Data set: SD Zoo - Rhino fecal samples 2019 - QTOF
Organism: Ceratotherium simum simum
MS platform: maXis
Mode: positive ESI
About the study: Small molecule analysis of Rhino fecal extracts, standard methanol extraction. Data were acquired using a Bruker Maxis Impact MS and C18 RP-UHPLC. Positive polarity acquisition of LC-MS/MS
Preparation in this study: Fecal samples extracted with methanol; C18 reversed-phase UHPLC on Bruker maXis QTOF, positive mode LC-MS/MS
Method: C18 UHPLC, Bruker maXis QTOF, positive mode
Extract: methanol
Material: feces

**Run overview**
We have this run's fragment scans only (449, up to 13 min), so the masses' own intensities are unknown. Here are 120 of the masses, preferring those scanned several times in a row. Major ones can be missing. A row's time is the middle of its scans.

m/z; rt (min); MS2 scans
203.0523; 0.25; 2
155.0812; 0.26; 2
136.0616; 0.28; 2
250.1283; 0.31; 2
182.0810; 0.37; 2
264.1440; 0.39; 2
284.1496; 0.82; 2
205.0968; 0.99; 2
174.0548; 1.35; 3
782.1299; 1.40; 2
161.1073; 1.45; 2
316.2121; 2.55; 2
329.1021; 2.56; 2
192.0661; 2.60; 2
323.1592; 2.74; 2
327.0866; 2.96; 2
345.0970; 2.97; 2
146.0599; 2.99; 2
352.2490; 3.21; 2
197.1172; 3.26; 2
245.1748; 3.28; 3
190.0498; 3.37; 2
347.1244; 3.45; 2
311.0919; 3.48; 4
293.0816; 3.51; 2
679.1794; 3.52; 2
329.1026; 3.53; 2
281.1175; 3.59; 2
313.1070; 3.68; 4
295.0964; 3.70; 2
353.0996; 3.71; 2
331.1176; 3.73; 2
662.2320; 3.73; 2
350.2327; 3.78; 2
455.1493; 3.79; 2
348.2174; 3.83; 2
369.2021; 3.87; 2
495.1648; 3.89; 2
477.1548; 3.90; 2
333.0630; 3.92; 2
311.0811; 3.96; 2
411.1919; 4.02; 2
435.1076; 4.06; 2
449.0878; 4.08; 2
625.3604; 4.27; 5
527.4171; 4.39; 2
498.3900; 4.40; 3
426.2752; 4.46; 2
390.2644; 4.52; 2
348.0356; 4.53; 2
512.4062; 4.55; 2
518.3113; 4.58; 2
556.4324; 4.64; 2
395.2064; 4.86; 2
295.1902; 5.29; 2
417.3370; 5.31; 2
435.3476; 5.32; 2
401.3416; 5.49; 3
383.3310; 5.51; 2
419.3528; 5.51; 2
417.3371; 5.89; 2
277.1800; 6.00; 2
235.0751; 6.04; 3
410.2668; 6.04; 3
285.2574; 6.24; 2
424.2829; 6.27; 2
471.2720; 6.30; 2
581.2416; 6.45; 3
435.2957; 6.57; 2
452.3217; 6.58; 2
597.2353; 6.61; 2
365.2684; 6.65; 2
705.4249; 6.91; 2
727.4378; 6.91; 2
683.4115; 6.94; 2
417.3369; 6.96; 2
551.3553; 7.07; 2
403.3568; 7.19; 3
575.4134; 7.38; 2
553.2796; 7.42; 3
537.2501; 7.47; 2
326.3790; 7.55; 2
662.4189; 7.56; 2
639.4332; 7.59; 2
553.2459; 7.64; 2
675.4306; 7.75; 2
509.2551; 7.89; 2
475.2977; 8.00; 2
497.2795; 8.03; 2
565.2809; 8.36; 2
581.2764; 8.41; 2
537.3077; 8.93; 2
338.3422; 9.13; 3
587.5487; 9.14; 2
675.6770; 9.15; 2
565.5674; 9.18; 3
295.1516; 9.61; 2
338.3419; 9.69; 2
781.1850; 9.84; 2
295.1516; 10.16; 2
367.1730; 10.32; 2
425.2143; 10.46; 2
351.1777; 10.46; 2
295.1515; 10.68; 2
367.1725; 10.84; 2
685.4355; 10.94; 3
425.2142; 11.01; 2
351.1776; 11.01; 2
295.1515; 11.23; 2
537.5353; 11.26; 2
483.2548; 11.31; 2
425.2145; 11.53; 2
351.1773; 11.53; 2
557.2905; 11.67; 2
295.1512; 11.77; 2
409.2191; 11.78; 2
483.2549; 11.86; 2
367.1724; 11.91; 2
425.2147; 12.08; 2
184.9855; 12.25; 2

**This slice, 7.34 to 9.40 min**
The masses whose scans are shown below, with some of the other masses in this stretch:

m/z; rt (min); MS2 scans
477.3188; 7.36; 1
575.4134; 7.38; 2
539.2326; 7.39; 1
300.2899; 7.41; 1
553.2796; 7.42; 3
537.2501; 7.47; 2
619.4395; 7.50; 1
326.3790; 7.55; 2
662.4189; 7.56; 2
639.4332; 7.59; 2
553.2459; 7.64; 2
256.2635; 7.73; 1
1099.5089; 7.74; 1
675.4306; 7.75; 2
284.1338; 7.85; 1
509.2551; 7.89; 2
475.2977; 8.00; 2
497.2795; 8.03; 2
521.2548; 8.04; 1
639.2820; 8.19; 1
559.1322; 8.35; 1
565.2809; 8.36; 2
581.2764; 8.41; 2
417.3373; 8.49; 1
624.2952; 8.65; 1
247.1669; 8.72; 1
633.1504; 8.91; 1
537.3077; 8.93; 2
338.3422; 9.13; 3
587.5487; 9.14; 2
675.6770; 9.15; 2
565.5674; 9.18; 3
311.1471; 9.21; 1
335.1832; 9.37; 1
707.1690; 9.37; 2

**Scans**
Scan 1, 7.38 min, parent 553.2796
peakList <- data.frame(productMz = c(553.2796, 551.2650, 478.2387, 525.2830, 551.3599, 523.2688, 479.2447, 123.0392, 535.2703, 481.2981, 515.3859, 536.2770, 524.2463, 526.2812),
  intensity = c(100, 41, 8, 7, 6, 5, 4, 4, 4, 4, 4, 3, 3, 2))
Precursor loses CO to 525.2830, CH2O to 523.2688. Tentative composition C30H42NaO8+. This scan alone may not settle the call.

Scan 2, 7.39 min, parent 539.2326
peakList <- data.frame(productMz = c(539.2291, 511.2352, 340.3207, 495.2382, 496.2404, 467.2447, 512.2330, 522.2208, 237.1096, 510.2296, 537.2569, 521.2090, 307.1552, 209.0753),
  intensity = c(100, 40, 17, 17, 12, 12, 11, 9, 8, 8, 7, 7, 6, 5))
Precursor loses CO to 511.2352. No formula scored well. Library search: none.

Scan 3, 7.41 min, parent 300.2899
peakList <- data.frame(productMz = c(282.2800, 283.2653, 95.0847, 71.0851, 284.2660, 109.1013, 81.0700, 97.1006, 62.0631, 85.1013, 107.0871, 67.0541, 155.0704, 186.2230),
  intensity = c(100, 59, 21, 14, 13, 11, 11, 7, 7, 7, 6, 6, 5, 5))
Precursor loses H2O to 282.2800. Assigned ions: 282.2800 C18H36NO+, 109.1013 C8H13+, 95.0847 C7H11+, 71.0851 C5H11+. [M+H]+ of C18H37NO2; probably Palmitoylethanolamide, CCCCCCCCCCCCCCCC(=O)NCCO or a near isomer. Class: Organonitrogen compounds.

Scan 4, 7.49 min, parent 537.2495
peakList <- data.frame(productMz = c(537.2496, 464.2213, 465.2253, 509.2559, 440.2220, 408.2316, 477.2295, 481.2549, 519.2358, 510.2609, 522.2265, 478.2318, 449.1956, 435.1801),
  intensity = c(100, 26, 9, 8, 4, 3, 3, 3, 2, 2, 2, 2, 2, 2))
Precursor loses C2H4O2 to 477.2295. Fragments: 509.2559 C31H33N4O3+, 464.2213 C31H30NO3+, 440.2220 C29H30NO3+. C32H33N4O4+; most likely C32H32N4O4 as [M+H]+. No structure assigned. Class: Tetrapyrroles and derivatives.
Ranked candidates for C32H32N4O4 [M+H]+:
  C=Cc1c(C)c2cc3nc(cc4[nH]c(cc5nc(cc1[nH]2)C(C)=C5CC)c(C)c4C(=O)O)C(CCC(=O)O)=C3C, p=10%
  CCC1=C(C)C2=CC3=NC(=CC4=NC(=CC5=NC(=CC1=N2)C(C)=C5)C(C)=C4CCC(=O)O)C(CCC(=O)O)=C3C, p=6%
  other, p=84%

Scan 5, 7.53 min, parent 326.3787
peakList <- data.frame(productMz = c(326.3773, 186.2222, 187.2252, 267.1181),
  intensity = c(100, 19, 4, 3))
[M]+ of C22H48N; probably Didecyl-dimethylammonium, CCCCCCCCCC[N+](C)(C)CCCCCCCCCC or a near isomer. Class: Organonitrogen compounds.

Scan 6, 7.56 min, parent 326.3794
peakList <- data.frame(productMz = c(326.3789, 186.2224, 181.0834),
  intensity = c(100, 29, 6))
The ion is C22H48N+. This scan alone may not settle the call.

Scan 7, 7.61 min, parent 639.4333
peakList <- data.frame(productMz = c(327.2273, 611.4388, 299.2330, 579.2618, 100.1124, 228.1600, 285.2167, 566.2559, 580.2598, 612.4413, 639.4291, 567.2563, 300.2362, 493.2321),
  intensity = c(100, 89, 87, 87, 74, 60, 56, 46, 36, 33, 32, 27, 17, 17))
Precursor loses CO to 611.4388. C33H59N4O8+; most likely C33H58N4O8 as [M+H]+. No structure assigned. Class: Peptidomimetics.
Ranked candidates for C33H58N4O8 [M+H]+:
  Sporidesmolide-I, CC(C)CC1N=C(O)C(C(C)C)N=C(O)C(C(C)C)OC(=O)C(CC(C)C)N(C)C(=O)C(C(C)C)N=C(O)C(C(C)C)OC1=O, p=20%
  CC(C)CC1NC(=O)C(C(C)C)NC(=O)CC(C)COC(=O)C(CC(C)C)N(C)C(=O)C(C(C)C)NC(=O)C(C(C)C)OC1=O, p=19%
  other, p=61%

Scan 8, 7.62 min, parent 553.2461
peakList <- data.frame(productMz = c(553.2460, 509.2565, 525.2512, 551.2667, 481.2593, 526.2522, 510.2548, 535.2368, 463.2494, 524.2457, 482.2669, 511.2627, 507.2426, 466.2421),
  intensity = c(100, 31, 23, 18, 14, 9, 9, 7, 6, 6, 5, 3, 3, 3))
Precursor loses H2O to 535.2368, CO to 525.2512, CO2 to 509.2565. Fragments: 525.2512 C31H33N4O4+, 509.2565 C31H33N4O3+, 481.2593 C30H33N4O2+, 463.2494 C30H31N4O+. C32H33N4O5+; most likely C32H32N4O5 as [M+H]+. No structure assigned.

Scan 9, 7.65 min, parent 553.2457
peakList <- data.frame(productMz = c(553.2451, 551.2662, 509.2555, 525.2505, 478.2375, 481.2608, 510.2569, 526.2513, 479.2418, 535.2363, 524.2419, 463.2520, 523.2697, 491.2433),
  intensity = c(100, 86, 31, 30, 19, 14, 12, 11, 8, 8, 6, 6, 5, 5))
Precursor loses CO to 525.2505, CO2 to 509.2555. Tentative composition C32H33N4O5+. This scan alone may not settle the call.

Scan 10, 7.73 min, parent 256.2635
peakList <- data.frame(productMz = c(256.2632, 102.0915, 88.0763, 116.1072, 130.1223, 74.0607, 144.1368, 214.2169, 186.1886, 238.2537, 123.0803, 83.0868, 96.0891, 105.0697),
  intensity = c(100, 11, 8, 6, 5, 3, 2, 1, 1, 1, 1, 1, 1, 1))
Precursor loses H2O to 238.2537, C3H6 to 214.2169. Fragment formulas: 130.1223 C7H16NO+, 116.1072 C6H14NO+, 102.0915 C5H12NO+, 88.0763 C4H10NO+. [M+H]+ of C16H33NO; probably amylamine-C11:0, CCCCCCCCCCC(=O)NCCCCC or a near isomer. Class: Fatty Acyls.

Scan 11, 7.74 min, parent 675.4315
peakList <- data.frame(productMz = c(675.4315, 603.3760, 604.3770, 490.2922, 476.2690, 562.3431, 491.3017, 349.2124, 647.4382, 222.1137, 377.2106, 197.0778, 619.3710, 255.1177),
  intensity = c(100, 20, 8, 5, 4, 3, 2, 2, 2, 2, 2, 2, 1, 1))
Fragments: 562.3431 C28H49N3NaO7+, 197.0778 C8H14NaO4+. C34H60N4NaO8+; most likely C34H60N4O8 as [M+Na]+. No structure assigned.

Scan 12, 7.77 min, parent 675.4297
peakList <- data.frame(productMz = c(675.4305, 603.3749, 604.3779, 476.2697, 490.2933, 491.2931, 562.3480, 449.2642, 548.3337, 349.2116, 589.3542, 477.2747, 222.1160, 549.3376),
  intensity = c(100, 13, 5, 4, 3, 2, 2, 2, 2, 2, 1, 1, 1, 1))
Assigned product ions: 589.3542 C29H50N4NaO7+, 549.3376 C29H50NaO8+, 490.2933 C31H40NO4+, 449.2642 C24H37N2O6+. C34H60N4NaO8+; most likely C34H60N4O8 as [M+Na]+. No structure assigned.

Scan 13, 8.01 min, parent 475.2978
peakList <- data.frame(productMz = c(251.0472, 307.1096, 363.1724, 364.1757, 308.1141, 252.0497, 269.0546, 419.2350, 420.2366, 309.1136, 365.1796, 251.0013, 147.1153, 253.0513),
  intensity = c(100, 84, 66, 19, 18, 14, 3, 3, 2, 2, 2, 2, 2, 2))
Fragment formulas: 307.1096 C16H20O4P+, 251.0472 C12H12O4P+. C28H44O4P+; most likely C28H43O4P as [M+H]+. No structure assigned. Class: Organic phosphoric acids and derivatives.

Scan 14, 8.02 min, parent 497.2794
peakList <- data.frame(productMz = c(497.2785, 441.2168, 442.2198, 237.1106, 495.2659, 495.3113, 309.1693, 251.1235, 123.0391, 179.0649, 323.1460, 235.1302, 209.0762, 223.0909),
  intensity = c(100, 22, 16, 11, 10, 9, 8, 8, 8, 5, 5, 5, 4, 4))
Appears at about the same time as scan 13, and together they fit one molecule, C28H43O4P, as [M+H]+ there and [M+Na]+ here. From this scan alone: Precursor loses C4H8 to 441.2168. [M+H]+ of C24H40N4O5S; best candidate, uncertain: Cc1c(C)c(S(=O)(=O)NC(N)=NCCCC(N)C(=O)OC(C)(C)C)c(C)c2c1OC(C)(C)CC2. This scan alone may not settle the call.
Ranked candidates for C24H40N4O5S [M+H]+:
  Cc1c(C)c(S(=O)(=O)NC(N)=NCCCC(N)C(=O)OC(C)(C)C)c(C)c2c1OC(C)(C)CC2, p=53%
  other, p=47%

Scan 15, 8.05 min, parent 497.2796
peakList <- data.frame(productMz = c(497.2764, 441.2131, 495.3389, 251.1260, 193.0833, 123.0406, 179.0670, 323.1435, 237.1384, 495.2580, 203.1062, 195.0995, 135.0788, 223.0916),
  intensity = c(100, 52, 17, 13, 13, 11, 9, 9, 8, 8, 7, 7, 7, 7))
Comes out with scan 13, and the two masses fit one molecule, C28H43O4P, as [M+H]+ there and [M+Na]+ here. Going by this scan only: Tentative composition C24H41N4O5S+. This scan alone may not settle the call.

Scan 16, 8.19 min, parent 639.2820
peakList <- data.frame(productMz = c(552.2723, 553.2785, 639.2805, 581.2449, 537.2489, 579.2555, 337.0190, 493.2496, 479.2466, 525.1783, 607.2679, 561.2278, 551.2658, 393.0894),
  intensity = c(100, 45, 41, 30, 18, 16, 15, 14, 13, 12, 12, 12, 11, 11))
Tentative composition C36H39N4O7+. Class: Tetrapyrroles and derivatives.

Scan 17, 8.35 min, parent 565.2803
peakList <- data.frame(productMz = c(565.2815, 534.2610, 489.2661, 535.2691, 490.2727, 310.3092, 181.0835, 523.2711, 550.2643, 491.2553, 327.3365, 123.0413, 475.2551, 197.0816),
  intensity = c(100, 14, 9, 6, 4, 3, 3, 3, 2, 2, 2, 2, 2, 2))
Precursor loses CH2O to 535.2691. Peaks explained: 535.2691 C33H35N4O3+, 523.2711 C32H35N4O3+. C34H37N4O4+; most likely C34H36N4O4 as [M+H]+. No structure assigned.
Ranked candidates for C34H36N4O4 [M+H]+:
  CCCCc1nc(C)n(-c2ccc3c(c2)C(O)CC3)c(=O)c1Cc1ccc(-c2ccccc2C(=NOC)NC=O)cc1, p=34%
  C=Cc1c2[nH]c(c1C)C=C1NC(=C3c4[nH]c(c(C)c4C(=O)C3C(=O)OC)C=c3[nH]c(c(C=O)c3CC)=C2)C(CC)C1C, p=9%
  other, p=57%

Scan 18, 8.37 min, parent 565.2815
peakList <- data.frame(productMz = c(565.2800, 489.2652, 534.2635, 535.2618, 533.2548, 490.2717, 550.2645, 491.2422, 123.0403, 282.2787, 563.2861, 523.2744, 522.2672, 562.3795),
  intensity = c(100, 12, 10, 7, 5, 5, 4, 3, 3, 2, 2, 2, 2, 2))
Precursor loses CH4O to 533.2548. Fragment formulas: 533.2548 C33H33N4O3+, 491.2422 C31H31N4O2+, 489.2652 C32H33N4O+. Tentative composition C34H37N4O4+. Class: Tetrapyrroles and derivatives.
Ranked candidates for C34H36N4O4 [M+H]+:
  C=Cc1c(C)c2cc3nc(cc4nc(cc5cc(C)c(cc1[nH]2)[nH]5)C(C)=C4CCC(=O)OC)C(CCC(=O)OC)=C3C, p=7%
  Aristophyll B, C=Cc1c(C)c2cc3nc(cc4[nH]c(cc5nc(cc1[nH]2)C(C)=C5CC)c(C)c4C(=O)OC)C(CCC(=O)OC)=C3C, p=4%
  C=Cc1c(C)c2cc3nc(c4c5nc(cc6[nH]c(cc1[nH]2)c(C)c6CC)C(C)=C5COC4=O)C(CCC(=O)OC)C3C, p=4%
  other, p=85%

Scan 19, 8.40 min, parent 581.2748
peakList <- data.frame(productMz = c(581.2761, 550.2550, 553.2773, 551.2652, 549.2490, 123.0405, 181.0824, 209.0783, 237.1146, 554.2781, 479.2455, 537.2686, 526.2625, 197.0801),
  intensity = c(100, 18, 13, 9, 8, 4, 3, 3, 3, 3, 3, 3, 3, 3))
Precursor loses CO to 553.2773, CH2O to 551.2652, CH4O to 549.2490. No formula scored well. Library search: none.

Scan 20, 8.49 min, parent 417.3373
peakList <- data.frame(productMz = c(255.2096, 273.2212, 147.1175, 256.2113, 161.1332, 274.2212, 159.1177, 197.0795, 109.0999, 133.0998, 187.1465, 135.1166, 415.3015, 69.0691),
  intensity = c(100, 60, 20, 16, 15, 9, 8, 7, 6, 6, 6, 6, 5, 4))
Fragment formulas: 273.2212 C19H29O+, 255.2096 C19H27+, 161.1332 C12H17+, 147.1175 C11H15+. [M+H]+ of C27H44O3; best candidate, uncertain: Tigogenin, CC1CCC2(OC1)OC1CC3C4CCC5CC(O)CCC5(C)C4CCC3(C)C1C2C. Class: Prenol lipids.
Ranked candidates for C27H44O3 [M+H]+:
  Tigogenin, CC1CCC2(OC1)OC1CC3C4CCC5CC(O)CCC5(C)C4CCC3(C)C1C2C, p=56%
  CC1CCC2(OC1)OC1CC3C4CCC5CCC(O)CC5(C)C4CCC3(C)C1C2C, p=9%
  CC1=C(CCC(C)CO)OC2CC3C4CCC5CC(O)CCC5(C)C4CCC3(C)C12, p=3%
  other, p=32%

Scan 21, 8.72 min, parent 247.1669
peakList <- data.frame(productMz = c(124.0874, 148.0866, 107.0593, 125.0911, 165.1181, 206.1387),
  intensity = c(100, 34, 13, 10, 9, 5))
Peaks explained: 148.0866 C8H10N3+, 124.0874 C6H10N3+, 107.0593 C6H7N2+. Tentative composition C12H19N6+.

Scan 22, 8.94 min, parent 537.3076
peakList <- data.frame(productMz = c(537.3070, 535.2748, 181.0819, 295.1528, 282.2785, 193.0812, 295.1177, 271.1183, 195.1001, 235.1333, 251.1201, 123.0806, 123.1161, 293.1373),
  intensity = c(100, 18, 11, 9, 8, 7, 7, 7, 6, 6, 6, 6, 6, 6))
By mass alone: 123.1161 C9H15+, 123.0806 C8H11O+. No formula scored well. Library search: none.

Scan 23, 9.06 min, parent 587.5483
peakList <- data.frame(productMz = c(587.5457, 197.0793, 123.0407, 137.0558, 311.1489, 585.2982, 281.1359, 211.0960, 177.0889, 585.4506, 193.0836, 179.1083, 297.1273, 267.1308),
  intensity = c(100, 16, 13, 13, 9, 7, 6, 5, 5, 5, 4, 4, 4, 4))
Tentative composition C36H72N2NaO2+. This ion alone may not settle the call.

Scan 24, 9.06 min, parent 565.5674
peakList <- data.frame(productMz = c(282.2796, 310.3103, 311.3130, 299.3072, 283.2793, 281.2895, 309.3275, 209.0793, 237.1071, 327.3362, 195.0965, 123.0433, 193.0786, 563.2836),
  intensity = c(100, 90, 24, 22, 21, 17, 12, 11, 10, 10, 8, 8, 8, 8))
C36H73N2O2+; most likely C36H72N2O2 as [M+H]+. No structure assigned. This scan alone may not settle the call.
Ranked candidates for C36H72N2O2 [M+H]+:
  N-[2-(hexadecanoylamino)ethyl]octadecanamide, CCCCCCCCCCCCCCCCCC(=O)NCCNC(=O)CCCCCCCCCCCCCCC, p=22%
  N-[4-(hexadecanoylamino)butyl]hexadecanamide, CCCCCCCCCCCCCCCC(=O)NCCCCNC(=O)CCCCCCCCCCCCCCC, p=11%
  other, p=67%

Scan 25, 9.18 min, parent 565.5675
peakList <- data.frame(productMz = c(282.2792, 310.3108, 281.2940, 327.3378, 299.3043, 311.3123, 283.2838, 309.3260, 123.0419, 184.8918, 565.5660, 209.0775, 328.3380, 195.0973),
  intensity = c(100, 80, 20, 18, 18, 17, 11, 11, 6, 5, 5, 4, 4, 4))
Assigned ions: 310.3108 C20H40NO+, 282.2792 C18H36NO+, 281.2940 C18H37N2+. [M+H]+ of C36H72N2O2; probably N-[2-(hexadecanoylamino)ethyl]octadecanamide, CCCCCCCCCCCCCCCCCC(=O)NCCNC(=O)CCCCCCCCCCCCCCC or a near isomer.

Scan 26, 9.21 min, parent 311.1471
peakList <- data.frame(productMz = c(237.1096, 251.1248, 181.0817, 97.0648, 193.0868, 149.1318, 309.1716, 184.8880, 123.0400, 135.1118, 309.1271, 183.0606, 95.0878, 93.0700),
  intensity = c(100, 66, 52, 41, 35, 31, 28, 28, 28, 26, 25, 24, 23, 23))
Precursor loses C2H4O2 to 251.1248. Tentative composition C14H24NaO6+. This scan alone may not settle the call.

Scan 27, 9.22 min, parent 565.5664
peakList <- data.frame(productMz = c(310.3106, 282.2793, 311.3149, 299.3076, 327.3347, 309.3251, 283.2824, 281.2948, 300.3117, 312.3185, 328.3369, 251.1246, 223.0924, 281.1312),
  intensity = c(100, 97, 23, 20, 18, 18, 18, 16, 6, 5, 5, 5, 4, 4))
C36H73N2O2+; most likely C36H72N2O2 as [M+H]+. No structure assigned. This scan alone may not settle the call.
Ranked candidates for C36H72N2O2 [M+H]+:
  N-[2-(hexadecanoylamino)ethyl]octadecanamide, CCCCCCCCCCCCCCCCCC(=O)NCCNC(=O)CCCCCCCCCCCCCCC, p=22%
  N-[4-(hexadecanoylamino)butyl]hexadecanamide, CCCCCCCCCCCCCCCC(=O)NCCCCNC(=O)CCCCCCCCCCCCCCC, p=8%
  other, p=70%

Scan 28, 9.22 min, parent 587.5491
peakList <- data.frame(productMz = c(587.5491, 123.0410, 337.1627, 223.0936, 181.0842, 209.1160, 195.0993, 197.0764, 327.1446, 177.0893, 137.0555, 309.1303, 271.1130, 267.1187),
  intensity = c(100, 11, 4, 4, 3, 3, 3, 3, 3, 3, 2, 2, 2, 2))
Comes out with scan 25, and together they fit one molecule, C36H72N2O2, as [M+H]+ there and [M+Na]+ here. The ion is then C36H72N2NaO2+.

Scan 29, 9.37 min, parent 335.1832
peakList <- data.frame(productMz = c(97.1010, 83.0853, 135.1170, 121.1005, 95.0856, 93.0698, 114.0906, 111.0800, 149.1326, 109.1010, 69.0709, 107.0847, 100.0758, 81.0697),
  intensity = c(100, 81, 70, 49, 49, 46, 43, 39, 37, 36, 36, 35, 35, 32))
By mass alone: 135.1170 C10H15+, 121.1005 C9H13+, 97.1010 C7H13+, 95.0856 C7H11+, 83.0853 C6H11+. No formula scored well. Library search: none.

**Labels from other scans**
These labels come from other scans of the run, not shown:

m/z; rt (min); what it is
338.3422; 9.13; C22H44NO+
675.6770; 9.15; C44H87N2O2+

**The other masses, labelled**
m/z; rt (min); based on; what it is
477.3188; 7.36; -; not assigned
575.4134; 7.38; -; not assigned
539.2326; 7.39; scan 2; not assigned
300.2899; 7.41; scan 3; likely Palmitoylethanolamide or an isomer, C18H37NO2 [M+H]+
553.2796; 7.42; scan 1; tentatively C30H42NaO8+
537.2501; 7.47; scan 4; probably C32H32N4O4 [M+H]+
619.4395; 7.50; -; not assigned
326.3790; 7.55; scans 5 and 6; likely Didecyl-dimethylammonium or an isomer, C22H48N [M]+, usually a lab contaminant
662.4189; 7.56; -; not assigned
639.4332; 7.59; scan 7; probably C33H58N4O8 [M+H]+
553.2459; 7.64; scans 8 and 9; probably C32H32N4O5 [M+H]+
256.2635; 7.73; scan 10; likely amylamine-C11:0 or an isomer, C16H33NO [M+H]+
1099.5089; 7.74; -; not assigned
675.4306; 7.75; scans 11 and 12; probably C34H60N4O8 [M+Na]+
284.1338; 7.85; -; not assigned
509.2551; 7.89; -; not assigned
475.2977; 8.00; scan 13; probably C28H43O4P [M+H]+
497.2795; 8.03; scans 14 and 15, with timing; tentatively Cc1c(C)c(S(=O)(=O)NC(N)=NCCCC(N)C(=O)OC(C)(C)C)c(C)c2c1OC(C)(C)CC2, C24H40N4O5S [M+H]+, though it may just be [M+Na]+ of the molecule that gives 475.2977 (C28H43O4P)
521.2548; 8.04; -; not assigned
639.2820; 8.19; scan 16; tentatively C36H39N4O7+
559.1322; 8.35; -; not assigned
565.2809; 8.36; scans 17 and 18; probably C34H36N4O4 [M+H]+
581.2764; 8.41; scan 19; not assigned
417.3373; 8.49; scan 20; tentatively Tigogenin, C27H44O3 [M+H]+
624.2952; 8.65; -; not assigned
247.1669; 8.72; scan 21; tentatively C12H19N6+
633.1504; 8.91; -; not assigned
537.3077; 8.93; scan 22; not assigned
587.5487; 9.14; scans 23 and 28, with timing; probably [M+Na]+ of the molecule that gives 565.5674 (likely N-[2-(hexadecanoylamino)ethyl]octadecanamide or an isomer), usually a lab contaminant
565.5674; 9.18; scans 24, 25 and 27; likely N-[2-(hexadecanoylamino)ethyl]octadecanamide or an isomer, C36H72N2O2 [M+H]+, usually a lab contaminant
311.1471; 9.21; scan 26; tentatively C14H24NaO6+
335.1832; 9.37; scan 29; not assigned
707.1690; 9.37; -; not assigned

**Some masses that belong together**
- At 9.18 min, 2 masses probably come from one molecule, likely N-[2-(hexadecanoylamino)ethyl]octadecanamide or an isomer (C36H72N2O2), usually a lab contaminant: 565.5674 [M+H]+ and 587.5487 [M+Na]+.